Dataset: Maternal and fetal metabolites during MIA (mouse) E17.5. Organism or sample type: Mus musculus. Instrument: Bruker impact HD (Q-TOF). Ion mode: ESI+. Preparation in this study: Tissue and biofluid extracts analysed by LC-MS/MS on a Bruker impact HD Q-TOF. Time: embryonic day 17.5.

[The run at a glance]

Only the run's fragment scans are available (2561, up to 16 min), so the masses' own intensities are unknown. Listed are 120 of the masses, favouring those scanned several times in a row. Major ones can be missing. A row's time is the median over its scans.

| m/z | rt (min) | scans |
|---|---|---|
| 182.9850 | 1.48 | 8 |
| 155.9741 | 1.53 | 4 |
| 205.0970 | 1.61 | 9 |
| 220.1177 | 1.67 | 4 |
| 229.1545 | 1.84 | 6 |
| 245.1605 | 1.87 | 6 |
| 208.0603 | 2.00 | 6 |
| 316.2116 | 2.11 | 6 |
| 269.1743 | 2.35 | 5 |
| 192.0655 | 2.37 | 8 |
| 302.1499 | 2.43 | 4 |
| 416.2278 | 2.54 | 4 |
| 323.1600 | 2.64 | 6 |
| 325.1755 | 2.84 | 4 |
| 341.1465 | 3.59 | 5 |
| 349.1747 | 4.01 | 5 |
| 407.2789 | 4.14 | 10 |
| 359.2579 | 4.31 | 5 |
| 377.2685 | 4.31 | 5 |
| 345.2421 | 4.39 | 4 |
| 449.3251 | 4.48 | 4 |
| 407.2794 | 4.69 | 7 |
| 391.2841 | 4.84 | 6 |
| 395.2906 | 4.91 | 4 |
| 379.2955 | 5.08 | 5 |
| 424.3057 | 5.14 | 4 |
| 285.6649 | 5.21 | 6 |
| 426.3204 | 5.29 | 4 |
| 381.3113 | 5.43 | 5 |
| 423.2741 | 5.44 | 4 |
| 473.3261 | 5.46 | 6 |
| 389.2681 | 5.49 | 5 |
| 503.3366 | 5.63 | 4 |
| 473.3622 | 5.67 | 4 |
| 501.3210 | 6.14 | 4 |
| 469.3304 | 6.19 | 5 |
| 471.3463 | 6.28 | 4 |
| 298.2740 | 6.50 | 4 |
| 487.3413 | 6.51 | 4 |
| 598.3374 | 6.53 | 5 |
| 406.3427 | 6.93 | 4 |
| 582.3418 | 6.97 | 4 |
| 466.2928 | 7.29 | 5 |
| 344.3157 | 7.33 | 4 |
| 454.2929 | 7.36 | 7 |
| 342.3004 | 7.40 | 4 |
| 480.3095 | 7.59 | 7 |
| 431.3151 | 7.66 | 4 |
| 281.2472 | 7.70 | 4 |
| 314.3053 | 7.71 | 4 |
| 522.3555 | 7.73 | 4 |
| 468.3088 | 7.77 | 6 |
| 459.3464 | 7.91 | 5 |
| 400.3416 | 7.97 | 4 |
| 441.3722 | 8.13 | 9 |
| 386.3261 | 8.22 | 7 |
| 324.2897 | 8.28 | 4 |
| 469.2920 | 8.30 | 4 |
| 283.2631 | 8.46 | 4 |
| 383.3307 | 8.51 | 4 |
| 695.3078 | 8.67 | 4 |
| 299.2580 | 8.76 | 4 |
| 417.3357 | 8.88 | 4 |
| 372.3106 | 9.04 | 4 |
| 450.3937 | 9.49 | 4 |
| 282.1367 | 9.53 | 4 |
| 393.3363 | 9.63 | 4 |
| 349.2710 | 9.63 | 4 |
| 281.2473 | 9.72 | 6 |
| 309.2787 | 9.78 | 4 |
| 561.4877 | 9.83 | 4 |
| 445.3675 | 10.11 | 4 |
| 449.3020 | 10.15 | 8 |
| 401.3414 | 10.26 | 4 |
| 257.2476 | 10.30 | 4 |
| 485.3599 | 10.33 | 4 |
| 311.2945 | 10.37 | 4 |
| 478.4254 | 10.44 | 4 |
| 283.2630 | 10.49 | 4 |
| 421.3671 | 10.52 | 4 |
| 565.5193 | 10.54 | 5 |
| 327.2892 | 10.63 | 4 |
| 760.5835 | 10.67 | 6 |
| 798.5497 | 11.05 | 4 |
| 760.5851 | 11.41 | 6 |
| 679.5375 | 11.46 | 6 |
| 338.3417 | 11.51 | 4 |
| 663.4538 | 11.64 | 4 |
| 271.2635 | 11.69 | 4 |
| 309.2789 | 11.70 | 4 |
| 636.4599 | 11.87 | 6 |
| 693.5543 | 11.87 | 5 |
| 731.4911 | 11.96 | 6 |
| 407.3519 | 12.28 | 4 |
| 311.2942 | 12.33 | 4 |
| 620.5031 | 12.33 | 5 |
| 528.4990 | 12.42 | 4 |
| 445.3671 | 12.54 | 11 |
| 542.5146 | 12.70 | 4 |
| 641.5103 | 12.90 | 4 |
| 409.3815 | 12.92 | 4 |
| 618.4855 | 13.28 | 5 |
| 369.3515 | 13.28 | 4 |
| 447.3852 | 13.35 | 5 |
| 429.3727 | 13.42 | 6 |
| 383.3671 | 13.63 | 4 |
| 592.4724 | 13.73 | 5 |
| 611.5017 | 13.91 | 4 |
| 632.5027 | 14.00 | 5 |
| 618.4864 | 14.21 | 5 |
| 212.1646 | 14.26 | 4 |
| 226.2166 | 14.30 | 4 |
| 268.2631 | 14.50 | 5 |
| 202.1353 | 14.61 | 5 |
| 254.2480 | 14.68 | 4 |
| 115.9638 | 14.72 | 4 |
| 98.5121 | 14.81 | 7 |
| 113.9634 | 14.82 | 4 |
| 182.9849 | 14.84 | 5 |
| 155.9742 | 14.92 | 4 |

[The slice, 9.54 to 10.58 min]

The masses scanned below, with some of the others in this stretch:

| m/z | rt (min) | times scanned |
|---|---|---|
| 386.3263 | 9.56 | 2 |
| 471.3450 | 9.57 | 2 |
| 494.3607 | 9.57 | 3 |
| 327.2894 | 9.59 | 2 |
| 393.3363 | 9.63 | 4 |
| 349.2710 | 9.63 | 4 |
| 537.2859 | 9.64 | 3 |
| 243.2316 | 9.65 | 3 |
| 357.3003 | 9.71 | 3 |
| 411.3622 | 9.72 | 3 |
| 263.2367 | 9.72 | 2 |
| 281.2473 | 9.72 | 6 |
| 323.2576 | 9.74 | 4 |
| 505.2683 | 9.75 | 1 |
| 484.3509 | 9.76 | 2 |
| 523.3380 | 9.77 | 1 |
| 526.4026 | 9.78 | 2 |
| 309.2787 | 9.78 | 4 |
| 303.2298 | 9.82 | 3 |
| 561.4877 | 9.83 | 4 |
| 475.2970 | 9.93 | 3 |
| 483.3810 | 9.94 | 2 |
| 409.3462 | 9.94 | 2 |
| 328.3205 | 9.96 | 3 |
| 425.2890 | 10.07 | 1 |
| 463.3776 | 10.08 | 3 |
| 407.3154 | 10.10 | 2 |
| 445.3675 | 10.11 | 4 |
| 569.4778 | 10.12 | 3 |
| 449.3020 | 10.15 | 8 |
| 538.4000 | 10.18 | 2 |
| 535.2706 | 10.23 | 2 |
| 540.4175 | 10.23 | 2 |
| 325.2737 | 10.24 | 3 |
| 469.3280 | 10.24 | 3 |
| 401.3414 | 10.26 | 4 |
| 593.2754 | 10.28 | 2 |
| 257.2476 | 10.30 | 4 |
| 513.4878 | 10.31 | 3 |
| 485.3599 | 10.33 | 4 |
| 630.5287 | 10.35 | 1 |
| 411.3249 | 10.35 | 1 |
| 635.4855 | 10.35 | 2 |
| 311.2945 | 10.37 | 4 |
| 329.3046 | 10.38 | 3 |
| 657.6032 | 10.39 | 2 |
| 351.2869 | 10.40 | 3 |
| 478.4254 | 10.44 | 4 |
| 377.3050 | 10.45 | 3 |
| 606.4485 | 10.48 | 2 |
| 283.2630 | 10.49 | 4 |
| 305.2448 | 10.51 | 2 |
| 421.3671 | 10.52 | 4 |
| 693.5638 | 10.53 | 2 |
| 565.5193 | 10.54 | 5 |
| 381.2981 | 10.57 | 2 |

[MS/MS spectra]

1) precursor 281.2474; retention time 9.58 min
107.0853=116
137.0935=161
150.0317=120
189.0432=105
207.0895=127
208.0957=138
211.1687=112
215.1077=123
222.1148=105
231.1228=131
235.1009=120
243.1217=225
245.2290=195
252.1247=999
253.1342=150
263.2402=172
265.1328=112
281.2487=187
Best ion formula, uncertain: C18H33O2+. Some main peaks are unassigned, so the spectrum may be mixed.

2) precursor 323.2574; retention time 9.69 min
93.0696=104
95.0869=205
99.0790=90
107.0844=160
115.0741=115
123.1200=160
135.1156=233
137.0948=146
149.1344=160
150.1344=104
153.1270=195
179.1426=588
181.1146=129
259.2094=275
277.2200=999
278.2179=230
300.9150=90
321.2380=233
The ion is C20H35O3+. Some main peaks are unassigned, so the spectrum may be mixed.

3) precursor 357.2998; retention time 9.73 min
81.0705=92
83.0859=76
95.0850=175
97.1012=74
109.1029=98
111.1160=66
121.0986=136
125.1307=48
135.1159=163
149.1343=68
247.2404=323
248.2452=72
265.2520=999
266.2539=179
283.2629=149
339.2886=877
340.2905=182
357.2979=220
Ion C21H41O4+, likely [M+H]+ of C21H40O4; structure open. (p = 0.97). Likely class: Glycerolipids.
Peak formulas, by exact mass:
- m/z 81.0705 C6H9+
- m/z 83.0859 C6H11+
- m/z 95.0850 C7H11+
- m/z 97.1012 C7H13+
- m/z 111.1160 C8H15+
- m/z 135.1159 C10H15+
- m/z 265.2520 C18H33O+
- m/z 283.2629 C18H35O2+
- m/z 339.2886 C21H39O3+
- m/z 357.2979 precursor

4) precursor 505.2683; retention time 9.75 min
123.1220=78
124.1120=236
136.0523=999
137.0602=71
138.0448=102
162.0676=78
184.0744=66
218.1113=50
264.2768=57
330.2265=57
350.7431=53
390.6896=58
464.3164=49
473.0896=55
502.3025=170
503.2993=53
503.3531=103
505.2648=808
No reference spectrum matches. No confident formula. Small ions: 137.0602 C8H9O2+, 124.1120 C8H14N+.

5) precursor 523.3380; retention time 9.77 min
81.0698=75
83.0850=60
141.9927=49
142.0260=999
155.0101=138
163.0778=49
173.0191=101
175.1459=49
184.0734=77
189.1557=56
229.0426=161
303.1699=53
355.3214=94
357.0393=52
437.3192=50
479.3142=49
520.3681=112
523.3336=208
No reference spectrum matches. No confident formula. Small ions: 83.0850 C6H11+, 81.0698 C6H9+.

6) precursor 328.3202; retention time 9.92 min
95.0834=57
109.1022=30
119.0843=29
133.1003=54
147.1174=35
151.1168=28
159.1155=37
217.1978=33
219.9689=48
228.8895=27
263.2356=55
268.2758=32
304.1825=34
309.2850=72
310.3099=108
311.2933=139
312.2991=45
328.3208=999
The ion is C20H42NO2+.

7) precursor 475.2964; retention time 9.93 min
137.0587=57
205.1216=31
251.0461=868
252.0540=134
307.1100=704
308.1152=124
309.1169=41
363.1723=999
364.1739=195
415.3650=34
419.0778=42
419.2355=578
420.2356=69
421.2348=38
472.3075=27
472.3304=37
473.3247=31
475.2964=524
Ion C28H44O4P+, likely [M+H]+ of C28H43O4P; structure open. (p = 0.88).
Peak formulas, by exact mass:
- m/z 251.0461 C12H12O4P+
- m/z 252.0540 C12H13O4P+•
- m/z 307.1100 C16H20O4P+
- m/z 363.1723 C20H28O4P+
- m/z 419.2355 C24H36O4P+
- m/z 475.2964 precursor

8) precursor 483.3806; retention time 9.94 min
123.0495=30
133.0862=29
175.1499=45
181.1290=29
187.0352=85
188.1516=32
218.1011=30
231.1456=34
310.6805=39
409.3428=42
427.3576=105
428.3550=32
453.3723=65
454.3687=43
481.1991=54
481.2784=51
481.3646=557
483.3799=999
Best ion formula, uncertain: C30H52NaO3+.

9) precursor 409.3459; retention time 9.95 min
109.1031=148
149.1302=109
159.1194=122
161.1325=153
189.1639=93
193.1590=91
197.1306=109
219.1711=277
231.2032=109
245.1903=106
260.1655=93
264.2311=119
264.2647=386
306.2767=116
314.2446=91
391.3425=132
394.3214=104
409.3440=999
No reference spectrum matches. No confident formula. Small ions: 161.1325 C12H17+.

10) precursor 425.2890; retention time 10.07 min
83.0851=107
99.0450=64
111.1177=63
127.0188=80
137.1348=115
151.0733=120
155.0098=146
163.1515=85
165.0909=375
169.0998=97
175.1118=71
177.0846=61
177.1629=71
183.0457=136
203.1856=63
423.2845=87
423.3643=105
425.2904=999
Best ion formula, uncertain: C24H41O6+.

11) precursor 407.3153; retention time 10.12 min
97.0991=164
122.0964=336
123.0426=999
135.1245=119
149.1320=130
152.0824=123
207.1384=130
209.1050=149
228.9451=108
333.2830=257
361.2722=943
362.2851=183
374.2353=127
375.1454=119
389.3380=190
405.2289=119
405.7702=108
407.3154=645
Best ion formula, uncertain: C25H43O4+.

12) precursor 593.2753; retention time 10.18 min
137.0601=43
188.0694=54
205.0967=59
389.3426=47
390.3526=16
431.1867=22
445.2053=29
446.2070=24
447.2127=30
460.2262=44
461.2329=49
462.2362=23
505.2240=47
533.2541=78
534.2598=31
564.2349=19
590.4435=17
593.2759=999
Best ion formula, uncertain: C35H37N4O5+. (p = 0.83). Likely class: Tetrapyrroles and derivatives.
Peak formulas, by exact mass:
- m/z 137.0601 C8H9O2+
- m/z 188.0694 C9H8N4O+•
- m/z 205.0967 C11H13N2O2+
- m/z 431.1867 C28H23N4O+
- m/z 446.2070 C26H28N3O4+
- m/z 460.2262 C32H30NO2+
- m/z 461.2329 C30H29N4O+
- m/z 505.2240 C31H29N4O3+
- m/z 533.2541 C33H33N4O3+
- m/z 564.2349 C33H32N4O5+•
- m/z 593.2759 precursor

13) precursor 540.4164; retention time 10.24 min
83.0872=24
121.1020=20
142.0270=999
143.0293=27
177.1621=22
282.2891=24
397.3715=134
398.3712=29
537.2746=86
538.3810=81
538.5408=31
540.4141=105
Ion C31H59NO4P+, likely [M+H]+ of C31H58NO4P; structure open. This scan alone may not settle the call. (p = 0.75).
Candidates for C31H58NO4P [M+H]+, with the chance of each:
- 35% CCC(CCC(C)C1CCC2C3CCC4CC(OP(=O)(O)OCCN)CCC4(C)C3CCC12C)C(C)C
- 65% something else
Peak formulas, by exact mass:
- m/z 142.0270 C2H9NO4P+
- m/z 540.4141 precursor

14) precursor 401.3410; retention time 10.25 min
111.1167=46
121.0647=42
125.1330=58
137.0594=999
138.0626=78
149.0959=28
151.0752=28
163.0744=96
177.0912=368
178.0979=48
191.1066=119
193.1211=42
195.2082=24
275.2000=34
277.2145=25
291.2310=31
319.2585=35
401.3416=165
The ion is C27H45O2+. (p = 0.99). Likely class: Prenol lipids.
Peak formulas, by exact mass:
- m/z 111.1167 C8H15+
- m/z 121.0647 C8H9O+
- m/z 125.1330 C9H17+
- m/z 137.0594 C8H9O2+
- m/z 163.0744 C10H11O2+
- m/z 177.0912 C11H13O2+
- m/z 191.1066 C12H15O2+
- m/z 193.1211 C12H17O2+
- m/z 401.3416 precursor

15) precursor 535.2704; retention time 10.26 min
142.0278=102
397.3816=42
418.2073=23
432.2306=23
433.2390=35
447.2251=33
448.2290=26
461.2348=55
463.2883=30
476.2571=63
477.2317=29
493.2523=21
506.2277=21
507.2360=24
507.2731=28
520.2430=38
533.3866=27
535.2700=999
Best ion formula, uncertain: C33H35N4O3+.

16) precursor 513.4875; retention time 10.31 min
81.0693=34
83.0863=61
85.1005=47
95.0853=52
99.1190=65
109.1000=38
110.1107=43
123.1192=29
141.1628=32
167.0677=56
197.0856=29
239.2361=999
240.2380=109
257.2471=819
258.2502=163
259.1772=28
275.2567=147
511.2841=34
Best ion formula, uncertain: C32H65O4+. Another ion of the same compound would help confirm this. (p = 0.88).
Peak formulas, by exact mass:
- m/z 83.0863 C6H11+
- m/z 85.1005 C6H13+
- m/z 95.0853 C7H11+
- m/z 239.2361 C16H31O+
- m/z 257.2471 C16H33O2+

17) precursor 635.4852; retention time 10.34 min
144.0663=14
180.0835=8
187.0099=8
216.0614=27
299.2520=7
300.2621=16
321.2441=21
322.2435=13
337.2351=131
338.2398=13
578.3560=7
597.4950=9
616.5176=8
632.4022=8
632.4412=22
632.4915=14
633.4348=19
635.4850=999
Best ion formula, uncertain: C36H68NaO7+. This scan alone may not settle the call.

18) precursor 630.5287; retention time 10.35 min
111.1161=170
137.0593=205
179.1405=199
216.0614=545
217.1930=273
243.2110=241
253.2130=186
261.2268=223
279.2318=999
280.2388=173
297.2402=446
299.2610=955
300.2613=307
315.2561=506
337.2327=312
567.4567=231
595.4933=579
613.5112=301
Best ion formula, uncertain: C36H72NO7+. This spectrum alone may not be enough to confirm it.

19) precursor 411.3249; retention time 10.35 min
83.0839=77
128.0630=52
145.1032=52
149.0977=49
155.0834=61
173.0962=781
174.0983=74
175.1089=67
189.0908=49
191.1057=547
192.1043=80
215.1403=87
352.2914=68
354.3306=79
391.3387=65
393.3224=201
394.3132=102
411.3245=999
The ion is C28H43O2+. (p = 0.99). Likely class: Steroids and steroid derivatives.
Peak formulas, by exact mass:
- m/z 173.0962 C12H13O+
- m/z 189.0908 C12H13O2+
- m/z 191.1057 C12H15O2+
- m/z 411.3245 precursor

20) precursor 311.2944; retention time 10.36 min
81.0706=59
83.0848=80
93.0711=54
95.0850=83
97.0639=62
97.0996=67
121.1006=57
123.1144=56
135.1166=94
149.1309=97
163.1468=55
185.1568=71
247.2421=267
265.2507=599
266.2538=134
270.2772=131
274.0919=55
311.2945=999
The ion is C20H39O2+. This scan alone may not settle the call.

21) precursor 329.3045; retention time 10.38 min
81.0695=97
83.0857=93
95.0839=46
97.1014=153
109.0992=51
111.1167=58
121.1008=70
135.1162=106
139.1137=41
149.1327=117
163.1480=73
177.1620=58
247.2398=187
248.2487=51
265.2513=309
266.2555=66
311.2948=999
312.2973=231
Ion C20H41O3+, likely [M+H]+ of C20H40O3; structure open. (p = 0.99). Likely class: Fatty Acyls.
Candidates for C20H40O3 [M+H]+, with the chance of each:
- 9% ethyl 12-hydroxyoctadecanoate, CCCCCCC(O)CCCCCCCCCCC(=O)OCC
- 7% ethyl 10-hydroxyoctadecanoate, CCCCCCCCC(O)CCCCCCCCC(=O)OCC
- 6% ethyl 9-hydroxyoctadecanoate, CCCCCCCCCC(O)CCCCCCCC(=O)OCC
- 78% something else
Peak formulas, by exact mass:
- m/z 81.0695 C6H9+
- m/z 83.0857 C6H11+
- m/z 97.1014 C7H13+
- m/z 111.1167 C8H15+
- m/z 121.1008 C9H13+
- m/z 135.1162 C10H15+
- m/z 149.1327 C11H17+
- m/z 163.1480 C12H19+
- m/z 311.2948 C20H39O2+

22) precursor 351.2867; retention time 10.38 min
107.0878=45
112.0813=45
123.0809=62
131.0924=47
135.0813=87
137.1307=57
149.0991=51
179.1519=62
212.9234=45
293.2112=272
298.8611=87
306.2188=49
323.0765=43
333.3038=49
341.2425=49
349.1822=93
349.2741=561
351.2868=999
Appears at about the same time as scan 21, and the two masses fit one molecule, C20H40O3, as [M+H]+ there and [M+Na]+ here. The ion is then C20H40NaO3+.

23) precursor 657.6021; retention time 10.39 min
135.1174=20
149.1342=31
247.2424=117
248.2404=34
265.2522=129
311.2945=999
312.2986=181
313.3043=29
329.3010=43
Appears at about the same time as scan 21, and the two masses fit one molecule, C20H40O3, as [M+H]+ there and [2M+H]+ here. So this ion is probably C40H81O6+.
Peak formulas, by exact mass:
- m/z 247.2424 C18H31+
- m/z 265.2522 C18H33O+
- m/z 311.2945 C20H39O2+

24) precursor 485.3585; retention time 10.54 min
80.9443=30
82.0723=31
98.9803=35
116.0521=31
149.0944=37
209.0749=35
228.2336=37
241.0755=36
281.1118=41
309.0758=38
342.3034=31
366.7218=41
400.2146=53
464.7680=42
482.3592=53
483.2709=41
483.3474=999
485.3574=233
Best ion formula, uncertain: C29H50NaO4+. Another ion of the same compound would help confirm this.

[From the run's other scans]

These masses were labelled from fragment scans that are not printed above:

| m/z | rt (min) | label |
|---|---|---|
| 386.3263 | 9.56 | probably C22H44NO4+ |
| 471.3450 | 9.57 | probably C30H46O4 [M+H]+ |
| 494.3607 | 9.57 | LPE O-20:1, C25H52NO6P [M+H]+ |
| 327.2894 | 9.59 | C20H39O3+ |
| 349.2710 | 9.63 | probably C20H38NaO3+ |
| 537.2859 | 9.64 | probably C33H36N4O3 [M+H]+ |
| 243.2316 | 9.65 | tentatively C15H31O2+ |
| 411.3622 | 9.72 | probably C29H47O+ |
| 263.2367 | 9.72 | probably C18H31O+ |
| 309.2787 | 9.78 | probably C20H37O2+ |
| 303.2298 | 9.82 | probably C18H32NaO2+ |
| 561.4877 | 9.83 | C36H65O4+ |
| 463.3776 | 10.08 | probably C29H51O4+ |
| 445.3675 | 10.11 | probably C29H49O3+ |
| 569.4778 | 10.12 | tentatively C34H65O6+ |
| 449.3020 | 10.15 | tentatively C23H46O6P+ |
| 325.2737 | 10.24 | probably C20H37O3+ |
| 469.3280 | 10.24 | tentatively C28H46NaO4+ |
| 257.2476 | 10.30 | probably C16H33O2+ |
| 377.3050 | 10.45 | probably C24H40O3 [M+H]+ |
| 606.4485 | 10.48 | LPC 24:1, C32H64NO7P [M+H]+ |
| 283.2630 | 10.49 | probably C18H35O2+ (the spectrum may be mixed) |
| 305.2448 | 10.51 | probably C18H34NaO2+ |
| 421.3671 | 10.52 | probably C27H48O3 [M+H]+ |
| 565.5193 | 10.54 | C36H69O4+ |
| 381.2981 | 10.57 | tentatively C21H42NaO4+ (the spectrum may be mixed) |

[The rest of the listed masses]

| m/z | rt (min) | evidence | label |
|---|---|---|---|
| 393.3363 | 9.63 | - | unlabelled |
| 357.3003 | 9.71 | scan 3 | probably C21H40O4 [M+H]+ |
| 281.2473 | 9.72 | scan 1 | tentatively C18H33O2+ (the spectrum may be mixed) |
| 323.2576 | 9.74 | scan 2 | probably C20H35O3+ (the spectrum may be mixed) |
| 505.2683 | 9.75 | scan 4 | unlabelled |
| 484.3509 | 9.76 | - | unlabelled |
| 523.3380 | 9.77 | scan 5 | unlabelled |
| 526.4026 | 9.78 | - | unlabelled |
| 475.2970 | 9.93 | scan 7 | probably C28H43O4P [M+H]+ |
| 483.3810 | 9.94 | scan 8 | tentatively C30H52NaO3+ |
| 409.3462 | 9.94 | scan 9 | unlabelled |
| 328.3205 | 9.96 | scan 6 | probably C20H42NO2+ |
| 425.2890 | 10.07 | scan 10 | tentatively C24H41O6+ |
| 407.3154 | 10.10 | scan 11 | tentatively C25H43O4+ |
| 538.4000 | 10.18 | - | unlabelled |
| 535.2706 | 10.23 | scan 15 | tentatively C33H35N4O3+ |
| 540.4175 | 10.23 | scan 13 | probably C31H58NO4P [M+H]+ |
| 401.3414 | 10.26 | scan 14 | C27H45O2+ |
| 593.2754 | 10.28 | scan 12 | tentatively C35H37N4O5+ |
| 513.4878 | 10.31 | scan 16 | tentatively C32H65O4+ |
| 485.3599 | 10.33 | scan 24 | tentatively C29H50NaO4+ |
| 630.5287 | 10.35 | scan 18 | tentatively C36H72NO7+ |
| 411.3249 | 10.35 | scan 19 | C28H43O2+ |
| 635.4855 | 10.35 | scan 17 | tentatively C36H68NaO7+ |
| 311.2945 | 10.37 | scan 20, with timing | probably [M+H-H2O]+ of the molecule that gives 329.3046 (C20H40O3) |
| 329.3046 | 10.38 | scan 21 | probably C20H40O3 [M+H]+ |
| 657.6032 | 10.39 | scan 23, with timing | probably [2M+H]+ of the molecule that gives 329.3046 (C20H40O3) |
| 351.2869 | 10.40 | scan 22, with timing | probably [M+Na]+ of the molecule that gives 329.3046 (C20H40O3) |
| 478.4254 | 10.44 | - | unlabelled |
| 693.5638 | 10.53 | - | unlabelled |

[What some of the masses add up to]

- At 10.38 min, 4 masses probably come from one molecule, C20H40O3: 329.3046 [M+H]+, 351.2869 [M+Na]+, 311.2945 [M+H-H2O]+ and 657.6032 [2M+H]+.